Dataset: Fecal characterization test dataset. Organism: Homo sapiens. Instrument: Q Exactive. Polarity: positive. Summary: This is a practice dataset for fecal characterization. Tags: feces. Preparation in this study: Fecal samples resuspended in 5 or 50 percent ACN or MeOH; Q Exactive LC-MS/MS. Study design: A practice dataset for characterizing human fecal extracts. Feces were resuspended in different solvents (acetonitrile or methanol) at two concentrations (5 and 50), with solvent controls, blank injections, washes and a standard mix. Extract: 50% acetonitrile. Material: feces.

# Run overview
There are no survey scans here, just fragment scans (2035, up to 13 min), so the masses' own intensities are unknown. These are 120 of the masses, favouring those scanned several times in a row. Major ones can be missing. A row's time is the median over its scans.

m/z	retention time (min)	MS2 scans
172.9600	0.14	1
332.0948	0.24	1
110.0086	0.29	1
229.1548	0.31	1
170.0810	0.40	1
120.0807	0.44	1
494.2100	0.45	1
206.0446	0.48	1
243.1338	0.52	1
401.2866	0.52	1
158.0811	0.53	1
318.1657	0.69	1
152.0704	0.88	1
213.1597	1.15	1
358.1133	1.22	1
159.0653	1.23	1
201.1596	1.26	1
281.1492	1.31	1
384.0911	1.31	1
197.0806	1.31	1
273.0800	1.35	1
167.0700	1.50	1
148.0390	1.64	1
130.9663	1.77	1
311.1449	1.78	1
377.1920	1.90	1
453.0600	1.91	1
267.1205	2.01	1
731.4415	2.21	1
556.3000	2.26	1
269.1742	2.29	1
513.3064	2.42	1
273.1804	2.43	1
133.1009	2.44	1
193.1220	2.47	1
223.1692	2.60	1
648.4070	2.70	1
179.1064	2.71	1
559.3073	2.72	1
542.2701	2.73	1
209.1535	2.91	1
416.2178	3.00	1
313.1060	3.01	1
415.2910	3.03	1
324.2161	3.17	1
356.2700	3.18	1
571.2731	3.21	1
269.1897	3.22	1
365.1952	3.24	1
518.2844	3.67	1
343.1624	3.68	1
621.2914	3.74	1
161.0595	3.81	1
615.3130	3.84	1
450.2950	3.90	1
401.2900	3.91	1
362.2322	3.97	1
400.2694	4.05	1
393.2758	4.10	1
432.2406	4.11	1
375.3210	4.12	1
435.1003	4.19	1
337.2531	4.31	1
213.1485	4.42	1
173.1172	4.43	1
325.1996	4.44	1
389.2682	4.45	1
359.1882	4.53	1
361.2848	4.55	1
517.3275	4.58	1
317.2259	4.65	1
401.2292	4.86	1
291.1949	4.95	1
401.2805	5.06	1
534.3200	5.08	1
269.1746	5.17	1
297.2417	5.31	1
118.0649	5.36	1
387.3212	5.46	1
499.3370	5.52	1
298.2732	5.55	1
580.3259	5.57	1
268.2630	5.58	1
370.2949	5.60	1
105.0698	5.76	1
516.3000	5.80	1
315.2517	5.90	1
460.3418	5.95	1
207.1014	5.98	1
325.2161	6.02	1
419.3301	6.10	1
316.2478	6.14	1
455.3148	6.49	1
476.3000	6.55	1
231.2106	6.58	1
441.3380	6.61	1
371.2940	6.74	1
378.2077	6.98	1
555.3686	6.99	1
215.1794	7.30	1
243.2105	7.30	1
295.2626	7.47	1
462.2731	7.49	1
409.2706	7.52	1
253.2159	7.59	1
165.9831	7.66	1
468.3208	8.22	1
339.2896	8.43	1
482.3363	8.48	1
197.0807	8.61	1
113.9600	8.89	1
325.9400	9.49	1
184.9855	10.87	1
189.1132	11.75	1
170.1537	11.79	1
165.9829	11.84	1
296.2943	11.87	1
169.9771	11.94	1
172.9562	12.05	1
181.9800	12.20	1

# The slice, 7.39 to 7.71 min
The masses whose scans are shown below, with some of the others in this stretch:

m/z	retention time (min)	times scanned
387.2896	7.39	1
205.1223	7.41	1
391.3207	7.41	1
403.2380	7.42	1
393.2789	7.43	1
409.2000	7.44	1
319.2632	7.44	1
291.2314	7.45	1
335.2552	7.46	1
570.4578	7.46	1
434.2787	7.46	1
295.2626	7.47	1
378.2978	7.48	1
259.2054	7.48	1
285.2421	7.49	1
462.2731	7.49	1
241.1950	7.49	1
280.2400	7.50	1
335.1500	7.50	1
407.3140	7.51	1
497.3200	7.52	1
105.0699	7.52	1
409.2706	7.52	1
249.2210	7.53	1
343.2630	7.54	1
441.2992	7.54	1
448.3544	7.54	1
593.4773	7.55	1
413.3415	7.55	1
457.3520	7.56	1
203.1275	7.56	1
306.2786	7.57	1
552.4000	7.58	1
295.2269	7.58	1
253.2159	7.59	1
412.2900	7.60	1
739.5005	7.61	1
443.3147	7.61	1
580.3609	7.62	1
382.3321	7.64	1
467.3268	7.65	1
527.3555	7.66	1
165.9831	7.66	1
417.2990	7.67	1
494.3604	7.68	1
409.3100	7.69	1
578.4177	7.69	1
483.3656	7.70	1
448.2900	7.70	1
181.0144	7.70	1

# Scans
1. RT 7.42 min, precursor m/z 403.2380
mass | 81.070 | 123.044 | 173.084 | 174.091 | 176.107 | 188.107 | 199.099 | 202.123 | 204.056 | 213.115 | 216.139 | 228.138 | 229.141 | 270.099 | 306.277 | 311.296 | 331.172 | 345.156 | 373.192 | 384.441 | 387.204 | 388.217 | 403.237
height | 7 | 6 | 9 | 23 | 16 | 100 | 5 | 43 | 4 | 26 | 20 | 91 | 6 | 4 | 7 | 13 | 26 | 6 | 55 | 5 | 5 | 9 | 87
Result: Best ion formula, uncertain: C26H31N2O2+.
Annotated peaks: m/z 81.070 C6H9+; m/z 123.044 C7H7O2+; m/z 174.091 C11H12NO+; m/z 176.107 C11H14NO+; m/z 188.107 C12H14NO+; m/z 202.123 C13H16NO+; m/z 213.115 C14H15NO+•; m/z 216.139 C14H18NO+; m/z 228.138 C15H18NO+; m/z 373.192 C24H25N2O2+; m/z 403.237 C26H31N2O2+ precursor

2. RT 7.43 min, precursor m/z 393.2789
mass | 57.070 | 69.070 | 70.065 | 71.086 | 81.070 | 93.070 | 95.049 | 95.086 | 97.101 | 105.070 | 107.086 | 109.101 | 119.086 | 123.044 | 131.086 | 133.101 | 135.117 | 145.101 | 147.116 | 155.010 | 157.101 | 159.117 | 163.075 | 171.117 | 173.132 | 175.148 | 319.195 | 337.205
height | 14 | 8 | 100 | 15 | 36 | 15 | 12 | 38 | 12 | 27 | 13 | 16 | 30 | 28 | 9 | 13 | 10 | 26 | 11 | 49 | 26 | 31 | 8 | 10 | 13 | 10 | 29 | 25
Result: Small ions: 173.132 C13H17+, 171.117 C13H15+, 159.117 C12H15+, 157.101 C12H13+, 147.116 C11H15+, 145.101 C11H13+, 135.117 C10H15+, 133.101 C10H13+, 131.086 C10H11+, 123.044 C7H7O2+, 119.086 C9H11+, 109.101 C8H13+, 107.086 C8H11+, 105.070 C8H9+, 97.101 C7H13+, 95.086 C7H11+, 95.049 C6H7O+, 93.070 C7H9+, 81.070 C6H9+, 71.086 C5H11+, 70.065 C4H8N+, 69.070 C5H9+, 57.070 C4H9+. Possible markers: 70.065 (proline immonium).

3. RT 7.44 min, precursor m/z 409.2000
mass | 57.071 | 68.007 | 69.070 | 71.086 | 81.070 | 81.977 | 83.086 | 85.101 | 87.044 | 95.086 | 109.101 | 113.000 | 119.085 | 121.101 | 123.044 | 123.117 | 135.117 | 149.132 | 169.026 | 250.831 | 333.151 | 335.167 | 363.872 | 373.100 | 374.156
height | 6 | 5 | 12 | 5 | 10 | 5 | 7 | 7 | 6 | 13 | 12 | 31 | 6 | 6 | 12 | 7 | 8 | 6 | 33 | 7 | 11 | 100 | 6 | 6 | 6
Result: Small ions: 135.117 C10H15+, 123.117 C9H15+, 123.044 C7H7O2+, 121.101 C9H13+, 119.085 C9H11+, 109.101 C8H13+, 95.086 C7H11+, 87.044 C4H7O2+, 85.101 C6H13+, 83.086 C6H11+, 81.070 C6H9+, 71.086 C5H11+, 69.070 C5H9+.

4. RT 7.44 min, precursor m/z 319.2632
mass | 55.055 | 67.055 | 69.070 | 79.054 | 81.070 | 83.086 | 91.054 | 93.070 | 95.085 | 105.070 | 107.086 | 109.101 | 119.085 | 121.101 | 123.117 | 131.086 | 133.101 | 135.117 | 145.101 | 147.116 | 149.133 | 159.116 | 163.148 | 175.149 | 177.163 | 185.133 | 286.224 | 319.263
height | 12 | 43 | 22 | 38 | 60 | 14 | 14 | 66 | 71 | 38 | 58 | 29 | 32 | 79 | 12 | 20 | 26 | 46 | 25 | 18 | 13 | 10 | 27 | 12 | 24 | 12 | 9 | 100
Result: A weak lead: FA 20:3;O methyl ester, C21H36O3, [M+H-H2O]+.
Annotated peaks: m/z 55.055 C4H7+; m/z 67.055 C5H7+; m/z 69.070 C5H9+; m/z 79.054 C6H7+; m/z 81.070 C6H9+; m/z 83.086 C6H11+; m/z 91.054 C7H7+; m/z 93.070 C7H9+; m/z 95.085 C7H11+; m/z 105.070 C8H9+; m/z 107.086 C8H11+; m/z 109.101 C8H13+; m/z 119.085 C9H11+; m/z 121.101 C9H13+; m/z 123.117 C9H15+; m/z 131.086 C10H11+; m/z 133.101 C10H13+; m/z 135.117 C10H15+; m/z 145.101 C11H13+; m/z 149.133 C11H17+; m/z 159.116 C12H15+; m/z 163.148 C12H19+; m/z 175.149 C13H19+; m/z 177.163 C13H21+; m/z 319.263 C21H35O2+ precursor

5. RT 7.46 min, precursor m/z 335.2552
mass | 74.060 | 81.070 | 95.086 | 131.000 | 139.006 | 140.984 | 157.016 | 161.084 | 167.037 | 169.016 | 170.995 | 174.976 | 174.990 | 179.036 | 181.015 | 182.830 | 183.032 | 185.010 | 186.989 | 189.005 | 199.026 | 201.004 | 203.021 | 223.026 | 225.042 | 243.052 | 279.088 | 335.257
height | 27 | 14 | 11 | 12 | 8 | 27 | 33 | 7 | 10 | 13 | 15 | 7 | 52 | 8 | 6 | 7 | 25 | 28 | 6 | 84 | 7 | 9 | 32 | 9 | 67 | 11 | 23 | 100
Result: The ion is C19H36NaO3+. Another ion of the same compound would help confirm this. Some main peaks are unassigned, so the spectrum may be mixed.

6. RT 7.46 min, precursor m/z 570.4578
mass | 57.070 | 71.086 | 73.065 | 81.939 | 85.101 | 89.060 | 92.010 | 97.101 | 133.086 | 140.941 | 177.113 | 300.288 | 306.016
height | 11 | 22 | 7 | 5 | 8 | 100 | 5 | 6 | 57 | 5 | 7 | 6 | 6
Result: Tentatively CCCCCCCCCCCCCOCCOCCOCCOCCOCCOCCOCCOCCO or a related isomer (C29H60O9, [M+NH4]+). Class: Organooxygen compounds.
Annotated peaks: m/z 57.070 C4H9+; m/z 71.086 C5H11+; m/z 73.065 C4H9O+; m/z 85.101 C6H13+; m/z 89.060 C4H9O2+; m/z 97.101 C7H13+; m/z 133.086 C6H13O3+; m/z 177.113 C8H17O4+

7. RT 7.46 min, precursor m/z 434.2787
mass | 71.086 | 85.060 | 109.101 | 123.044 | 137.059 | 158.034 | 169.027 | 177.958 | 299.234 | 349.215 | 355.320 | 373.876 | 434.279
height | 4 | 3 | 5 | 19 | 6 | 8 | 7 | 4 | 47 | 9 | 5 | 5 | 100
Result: Small ions: 123.044 C7H7O2+, 109.101 C8H13+, 71.086 C5H11+.

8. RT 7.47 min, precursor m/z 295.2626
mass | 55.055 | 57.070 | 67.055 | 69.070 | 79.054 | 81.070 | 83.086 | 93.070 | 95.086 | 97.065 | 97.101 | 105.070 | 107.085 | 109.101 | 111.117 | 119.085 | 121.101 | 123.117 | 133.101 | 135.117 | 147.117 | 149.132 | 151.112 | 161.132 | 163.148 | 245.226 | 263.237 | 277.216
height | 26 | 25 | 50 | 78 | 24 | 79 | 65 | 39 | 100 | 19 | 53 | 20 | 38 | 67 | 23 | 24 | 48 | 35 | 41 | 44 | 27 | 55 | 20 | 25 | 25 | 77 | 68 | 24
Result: A weak lead: FA 18:1;O methyl ester, C19H36O3, [M+H-H2O]+.
Annotated peaks: m/z 55.055 C4H7+; m/z 57.070 C4H9+; m/z 67.055 C5H7+; m/z 69.070 C5H9+; m/z 79.054 C6H7+; m/z 81.070 C6H9+; m/z 83.086 C6H11+; m/z 93.070 C7H9+; m/z 95.086 C7H11+; m/z 97.065 C6H9O+; m/z 97.101 C7H13+; m/z 105.070 C8H9+; m/z 107.085 C8H11+; m/z 109.101 C8H13+; m/z 111.117 C8H15+; m/z 119.085 C9H11+; m/z 121.101 C9H13+; m/z 123.117 C9H15+; m/z 133.101 C10H13+; m/z 135.117 C10H15+; m/z 147.117 C11H15+; m/z 149.132 C11H17+; m/z 151.112 C10H15O+; m/z 161.132 C12H17+; m/z 163.148 C12H19+; m/z 245.226 C18H29+; m/z 263.237 C18H31O+

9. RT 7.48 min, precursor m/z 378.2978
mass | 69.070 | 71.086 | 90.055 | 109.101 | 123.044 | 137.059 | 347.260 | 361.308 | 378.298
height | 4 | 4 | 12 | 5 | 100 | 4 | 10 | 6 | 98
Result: Small ions: 123.044 C7H7O2+, 109.101 C8H13+, 90.055 C3H8NO2+.

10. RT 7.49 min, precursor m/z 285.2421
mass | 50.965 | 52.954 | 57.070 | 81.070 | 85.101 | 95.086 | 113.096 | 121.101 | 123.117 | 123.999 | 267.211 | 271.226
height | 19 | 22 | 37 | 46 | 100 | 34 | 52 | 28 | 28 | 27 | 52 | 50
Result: Ion C17H33O3+, likely [M+H]+ of C17H32O3; structure open.
Annotated peaks: m/z 57.070 C4H9+; m/z 81.070 C6H9+; m/z 85.101 C6H13+; m/z 95.086 C7H11+; m/z 113.096 C7H13O+; m/z 121.101 C9H13+; m/z 123.117 C9H15+; m/z 271.226 C16H31O3+

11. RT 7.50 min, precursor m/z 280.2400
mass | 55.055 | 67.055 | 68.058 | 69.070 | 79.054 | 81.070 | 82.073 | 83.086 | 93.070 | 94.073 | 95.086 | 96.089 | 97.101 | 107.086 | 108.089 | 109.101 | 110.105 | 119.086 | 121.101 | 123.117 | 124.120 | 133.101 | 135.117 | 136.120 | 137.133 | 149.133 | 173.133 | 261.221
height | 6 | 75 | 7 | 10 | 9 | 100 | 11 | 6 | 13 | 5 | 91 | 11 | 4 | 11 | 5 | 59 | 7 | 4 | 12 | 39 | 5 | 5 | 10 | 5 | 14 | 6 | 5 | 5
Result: Small ions: 149.133 C11H17+, 137.133 C10H17+, 135.117 C10H15+, 123.117 C9H15+, 121.101 C9H13+, 109.101 C8H13+, 107.086 C8H11+, 95.086 C7H11+, 93.070 C7H9+, 83.086 C6H11+, 81.070 C6H9+, 79.054 C6H7+, 69.070 C5H9+, 67.055 C5H7+, 55.055 C4H7+.

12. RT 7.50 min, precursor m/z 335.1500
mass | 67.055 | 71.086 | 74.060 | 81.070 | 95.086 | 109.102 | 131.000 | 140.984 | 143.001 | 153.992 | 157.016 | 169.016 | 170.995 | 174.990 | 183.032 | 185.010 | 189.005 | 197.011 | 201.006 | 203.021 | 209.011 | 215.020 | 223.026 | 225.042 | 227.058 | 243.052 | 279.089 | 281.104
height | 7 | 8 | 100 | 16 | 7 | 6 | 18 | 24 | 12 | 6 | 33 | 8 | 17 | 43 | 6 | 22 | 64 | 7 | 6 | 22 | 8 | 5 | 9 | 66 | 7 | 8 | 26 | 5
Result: Likely nickel adduct ion: NiC16H27N3O+. A better scan would help confirm this.

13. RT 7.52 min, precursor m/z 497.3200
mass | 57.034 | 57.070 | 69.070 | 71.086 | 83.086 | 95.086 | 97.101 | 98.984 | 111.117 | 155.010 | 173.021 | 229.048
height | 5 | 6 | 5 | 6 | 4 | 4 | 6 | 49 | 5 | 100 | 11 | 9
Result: Small ions: 97.101 C7H13+, 71.086 C5H11+, 69.070 C5H9+, 57.070 C4H9+, 57.034 C3H5O+.

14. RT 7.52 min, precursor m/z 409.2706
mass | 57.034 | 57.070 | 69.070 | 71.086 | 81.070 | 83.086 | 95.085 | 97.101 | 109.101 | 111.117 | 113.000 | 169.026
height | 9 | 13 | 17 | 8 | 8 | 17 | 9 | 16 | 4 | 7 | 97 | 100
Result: Ion C20H42O6P+, likely [M+H]+ of C20H41O6P; structure open.
Chance of each structure for C20H41O6P [M+H]+: CCCCCCCCCCCCCCCC1OCC(COP(=O)(O)OC)O1 (in silico), p=19%; other, p=81%
Annotated peaks: m/z 57.034 C3H5O+; m/z 57.070 C4H9+; m/z 69.070 C5H9+; m/z 71.086 C5H11+; m/z 81.070 C6H9+; m/z 83.086 C6H11+; m/z 95.085 C7H11+; m/z 97.101 C7H13+; m/z 109.101 C8H13+; m/z 111.117 C8H15+; m/z 113.000 CH6O4P+; m/z 169.026 C4H10O5P+

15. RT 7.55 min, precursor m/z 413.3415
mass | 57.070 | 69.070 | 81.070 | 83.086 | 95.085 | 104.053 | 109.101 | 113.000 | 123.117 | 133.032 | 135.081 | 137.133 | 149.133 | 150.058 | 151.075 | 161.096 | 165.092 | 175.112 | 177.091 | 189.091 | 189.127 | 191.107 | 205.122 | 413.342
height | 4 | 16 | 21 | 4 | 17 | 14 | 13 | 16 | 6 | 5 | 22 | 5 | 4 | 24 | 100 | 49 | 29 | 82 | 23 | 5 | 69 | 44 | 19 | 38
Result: Tentatively CC(C)=CCCC(C)CCCC(C)=CCCC1(C)CCc2cc(O)c(C)c(C)c2O1 or a related isomer (C28H44O2, [M+H]+).
Chance of each structure for C28H44O2 [M+H]+: CC(C)=CCCC(C)CCCC(C)=CCCC1(C)CCc2cc(O)c(C)c(C)c2O1, p=36%; CC(=CCCC1(C)CCc2c(C)c(O)cc(C)c2O1)CCC=C(C)CCCC(C)C, p=21%; C=CC(C(C)CCC=C(C)CCCC(C)C)C1(C)CCc2c(C)c(O)cc(C)c2O1, p=5%; other, p=38%
Annotated peaks: m/z 57.070 C4H9+; m/z 69.070 C5H9+; m/z 81.070 C6H9+; m/z 83.086 C6H11+; m/z 95.085 C7H11+; m/z 109.101 C8H13+; m/z 123.117 C9H15+; m/z 135.081 C9H11O+; m/z 137.133 C10H17+; m/z 149.133 C11H17+; m/z 151.075 C9H11O2+; m/z 161.096 C11H13O+; m/z 165.092 C10H13O2+; m/z 175.112 C12H15O+; m/z 177.091 C11H13O2+; m/z 189.091 C12H13O2+; m/z 189.127 C13H17O+; m/z 191.107 C12H15O2+; m/z 205.122 C13H17O2+; m/z 413.342 C28H45O2+ precursor

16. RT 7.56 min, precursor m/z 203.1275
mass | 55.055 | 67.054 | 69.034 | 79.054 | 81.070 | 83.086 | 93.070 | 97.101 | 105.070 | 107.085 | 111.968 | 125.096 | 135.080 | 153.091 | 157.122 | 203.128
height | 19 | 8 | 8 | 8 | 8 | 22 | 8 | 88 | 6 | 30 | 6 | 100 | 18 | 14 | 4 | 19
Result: Tentatively COC(=O)CCCCCCCC(=O)O (C10H18O4, [M+H]+).
Chance of each structure for C10H18O4 [M+H]+: COC(=O)CCCCCCCC(=O)O, p=66%; Sebacic acid, O=C(O)CCCCCCCCC(=O)O, p=9%; other, p=25%
Annotated peaks: m/z 55.055 C4H7+; m/z 67.054 C5H7+; m/z 69.034 C4H5O+; m/z 79.054 C6H7+; m/z 81.070 C6H9+; m/z 83.086 C6H11+; m/z 93.070 C7H9+; m/z 97.101 C7H13+; m/z 105.070 C8H9+; m/z 107.085 C8H11+; m/z 125.096 C8H13O+; m/z 135.080 C9H11O+; m/z 153.091 C9H13O2+; m/z 157.122 C9H17O2+; m/z 203.128 C10H19O4+ precursor

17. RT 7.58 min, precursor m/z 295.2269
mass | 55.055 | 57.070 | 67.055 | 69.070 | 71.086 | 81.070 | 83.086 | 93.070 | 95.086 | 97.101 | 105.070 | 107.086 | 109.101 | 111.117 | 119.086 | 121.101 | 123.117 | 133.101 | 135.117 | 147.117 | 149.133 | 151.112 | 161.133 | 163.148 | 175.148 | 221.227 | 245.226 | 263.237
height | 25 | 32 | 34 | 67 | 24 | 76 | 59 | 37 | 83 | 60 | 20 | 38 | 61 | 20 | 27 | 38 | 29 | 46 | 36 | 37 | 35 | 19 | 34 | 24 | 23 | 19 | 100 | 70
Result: The ion is C18H31O3+. Possibly formed in the source.
Annotated peaks: m/z 55.055 C4H7+; m/z 57.070 C4H9+; m/z 67.055 C5H7+; m/z 69.070 C5H9+; m/z 71.086 C5H11+; m/z 81.070 C6H9+; m/z 83.086 C6H11+; m/z 93.070 C7H9+; m/z 95.086 C7H11+; m/z 97.101 C7H13+; m/z 105.070 C8H9+; m/z 107.086 C8H11+; m/z 109.101 C8H13+; m/z 111.117 C8H15+; m/z 119.086 C9H11+; m/z 121.101 C9H13+; m/z 123.117 C9H15+; m/z 133.101 C10H13+; m/z 135.117 C10H15+; m/z 147.117 C11H15+; m/z 149.133 C11H17+; m/z 151.112 C10H15O+; m/z 161.133 C12H17+; m/z 163.148 C12H19+; m/z 175.148 C13H19+; m/z 221.227 C16H29+

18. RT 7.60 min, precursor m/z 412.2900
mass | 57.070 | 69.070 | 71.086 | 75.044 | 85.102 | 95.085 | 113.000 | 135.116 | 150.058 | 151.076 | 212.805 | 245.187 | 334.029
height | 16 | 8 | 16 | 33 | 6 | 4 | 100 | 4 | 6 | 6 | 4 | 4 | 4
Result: Small ions: 151.076 C9H11O2+, 75.044 C3H7O2+, 71.086 C5H11+, 69.070 C5H9+, 57.070 C4H9+.

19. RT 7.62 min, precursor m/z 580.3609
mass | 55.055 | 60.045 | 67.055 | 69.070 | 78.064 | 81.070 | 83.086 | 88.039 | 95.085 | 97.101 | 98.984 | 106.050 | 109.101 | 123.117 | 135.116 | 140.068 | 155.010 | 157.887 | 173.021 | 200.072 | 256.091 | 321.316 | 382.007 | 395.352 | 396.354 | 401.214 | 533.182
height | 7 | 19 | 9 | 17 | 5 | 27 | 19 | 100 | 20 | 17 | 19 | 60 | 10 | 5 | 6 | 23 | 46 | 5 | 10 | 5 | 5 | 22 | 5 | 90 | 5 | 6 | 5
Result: A weak lead: LPS 22:1, C28H54NO9P, [M+H]+.
Annotated peaks: m/z 55.055 C4H7+; m/z 60.045 C2H6NO+; m/z 67.055 C5H7+; m/z 69.070 C5H9+; m/z 81.070 C6H9+; m/z 83.086 C6H11+; m/z 88.039 C3H6NO2+; m/z 95.085 C7H11+; m/z 97.101 C7H13+; m/z 98.984 H4O4P+; m/z 106.050 C3H8NO3+; m/z 109.101 C8H13+; m/z 123.117 C9H15+; m/z 135.116 C10H15+; m/z 155.010 C3H8O5P+; m/z 173.021 C3H10O6P+; m/z 321.316 C22H41O+; m/z 395.352 C25H47O3+

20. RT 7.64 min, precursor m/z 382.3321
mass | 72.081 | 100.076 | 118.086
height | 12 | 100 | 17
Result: A weak lead: FA 18:1 amide of valine, C23H43NO3, [M+H]+.
Annotated peaks: m/z 72.081 C4H10N+; m/z 100.076 C5H10NO+; m/z 118.086 C5H12NO2+

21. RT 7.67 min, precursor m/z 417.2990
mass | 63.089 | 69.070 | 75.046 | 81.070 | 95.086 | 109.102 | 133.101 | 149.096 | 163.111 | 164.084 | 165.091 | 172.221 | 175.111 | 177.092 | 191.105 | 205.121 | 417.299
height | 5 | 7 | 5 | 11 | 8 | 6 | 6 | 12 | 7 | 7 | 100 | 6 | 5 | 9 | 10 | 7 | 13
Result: Ion C26H41O4+, likely [M+H]+ of C26H40O4; structure open.
Chance of each structure for C26H40O4 [M+H]+: CC(=CCCCCC(C)C(=O)O)CCCC1(C)CCc2c(C)c(O)c(C)c(C)c2O1, p=5%; CC(C)=CCCC(C)=CCOCCOCC1(C)CCc2c(C)c(O)c(C)c(C)c2O1, p=5%; other, p=90%
Annotated peaks: m/z 69.070 C5H9+; m/z 81.070 C6H9+; m/z 95.086 C7H11+; m/z 109.102 C8H13+; m/z 133.101 C10H13+; m/z 149.096 C10H13O+; m/z 163.111 C11H15O+; m/z 165.091 C10H13O2+; m/z 175.111 C12H15O+; m/z 177.092 C11H13O2+; m/z 205.121 C13H17O2+; m/z 417.299 C26H41O4+ precursor

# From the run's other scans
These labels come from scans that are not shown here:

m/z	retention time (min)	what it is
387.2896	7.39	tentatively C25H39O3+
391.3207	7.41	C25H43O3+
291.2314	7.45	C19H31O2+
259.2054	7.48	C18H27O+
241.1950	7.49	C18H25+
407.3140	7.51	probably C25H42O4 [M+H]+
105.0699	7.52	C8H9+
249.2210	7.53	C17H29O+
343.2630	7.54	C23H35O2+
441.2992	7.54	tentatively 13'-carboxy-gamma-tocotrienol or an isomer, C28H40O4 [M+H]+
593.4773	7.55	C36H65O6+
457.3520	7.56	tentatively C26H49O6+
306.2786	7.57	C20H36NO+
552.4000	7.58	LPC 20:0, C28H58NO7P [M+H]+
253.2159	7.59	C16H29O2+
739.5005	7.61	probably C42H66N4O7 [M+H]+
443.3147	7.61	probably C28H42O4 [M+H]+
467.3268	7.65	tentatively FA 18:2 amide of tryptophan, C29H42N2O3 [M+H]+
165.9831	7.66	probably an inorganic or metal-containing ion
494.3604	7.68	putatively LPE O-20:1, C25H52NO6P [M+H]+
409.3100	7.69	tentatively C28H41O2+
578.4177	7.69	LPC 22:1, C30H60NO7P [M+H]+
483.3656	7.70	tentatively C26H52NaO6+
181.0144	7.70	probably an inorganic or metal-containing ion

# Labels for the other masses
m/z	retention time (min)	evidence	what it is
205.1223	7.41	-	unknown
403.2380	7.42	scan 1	tentatively C26H31N2O2+
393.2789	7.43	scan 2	unknown
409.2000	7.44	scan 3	unknown
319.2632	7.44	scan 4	tentatively FA 20:3;O methyl ester, C21H36O3 [M+H-H2O]+
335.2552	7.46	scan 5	probably C19H36NaO3+ (the spectrum may be mixed)
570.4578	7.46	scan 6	tentatively CCCCCCCCCCCCCOCCOCCOCCOCCOCCOCCOCCOCCO or an isomer, C29H60O9 [M+NH4]+, usually a lab contaminant
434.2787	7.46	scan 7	unknown
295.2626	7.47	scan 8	tentatively FA 18:1;O methyl ester, C19H36O3 [M+H-H2O]+
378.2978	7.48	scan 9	unknown
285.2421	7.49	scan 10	probably C17H32O3 [M+H]+
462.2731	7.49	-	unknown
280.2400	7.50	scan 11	unknown
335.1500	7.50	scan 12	probably a nickel adduct ion
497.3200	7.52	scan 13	unknown
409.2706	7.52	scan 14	probably C20H41O6P [M+H]+
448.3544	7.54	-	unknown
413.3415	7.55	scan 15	tentatively CC(C)=CCCC(C)CCCC(C)=CCCC1(C)CCc2cc(O)c(C)c(C)c2O1 or an isomer, C28H44O2 [M+H]+
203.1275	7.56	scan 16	tentatively COC(=O)CCCCCCCC(=O)O, C10H18O4 [M+H]+
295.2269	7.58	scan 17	C18H31O3+
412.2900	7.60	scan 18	unknown
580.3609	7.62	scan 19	tentatively LPS 22:1, C28H54NO9P [M+H]+
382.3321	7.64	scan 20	tentatively FA 18:1 amide of valine, C23H43NO3 [M+H]+
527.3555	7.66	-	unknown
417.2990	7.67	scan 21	probably C26H40O4 [M+H]+
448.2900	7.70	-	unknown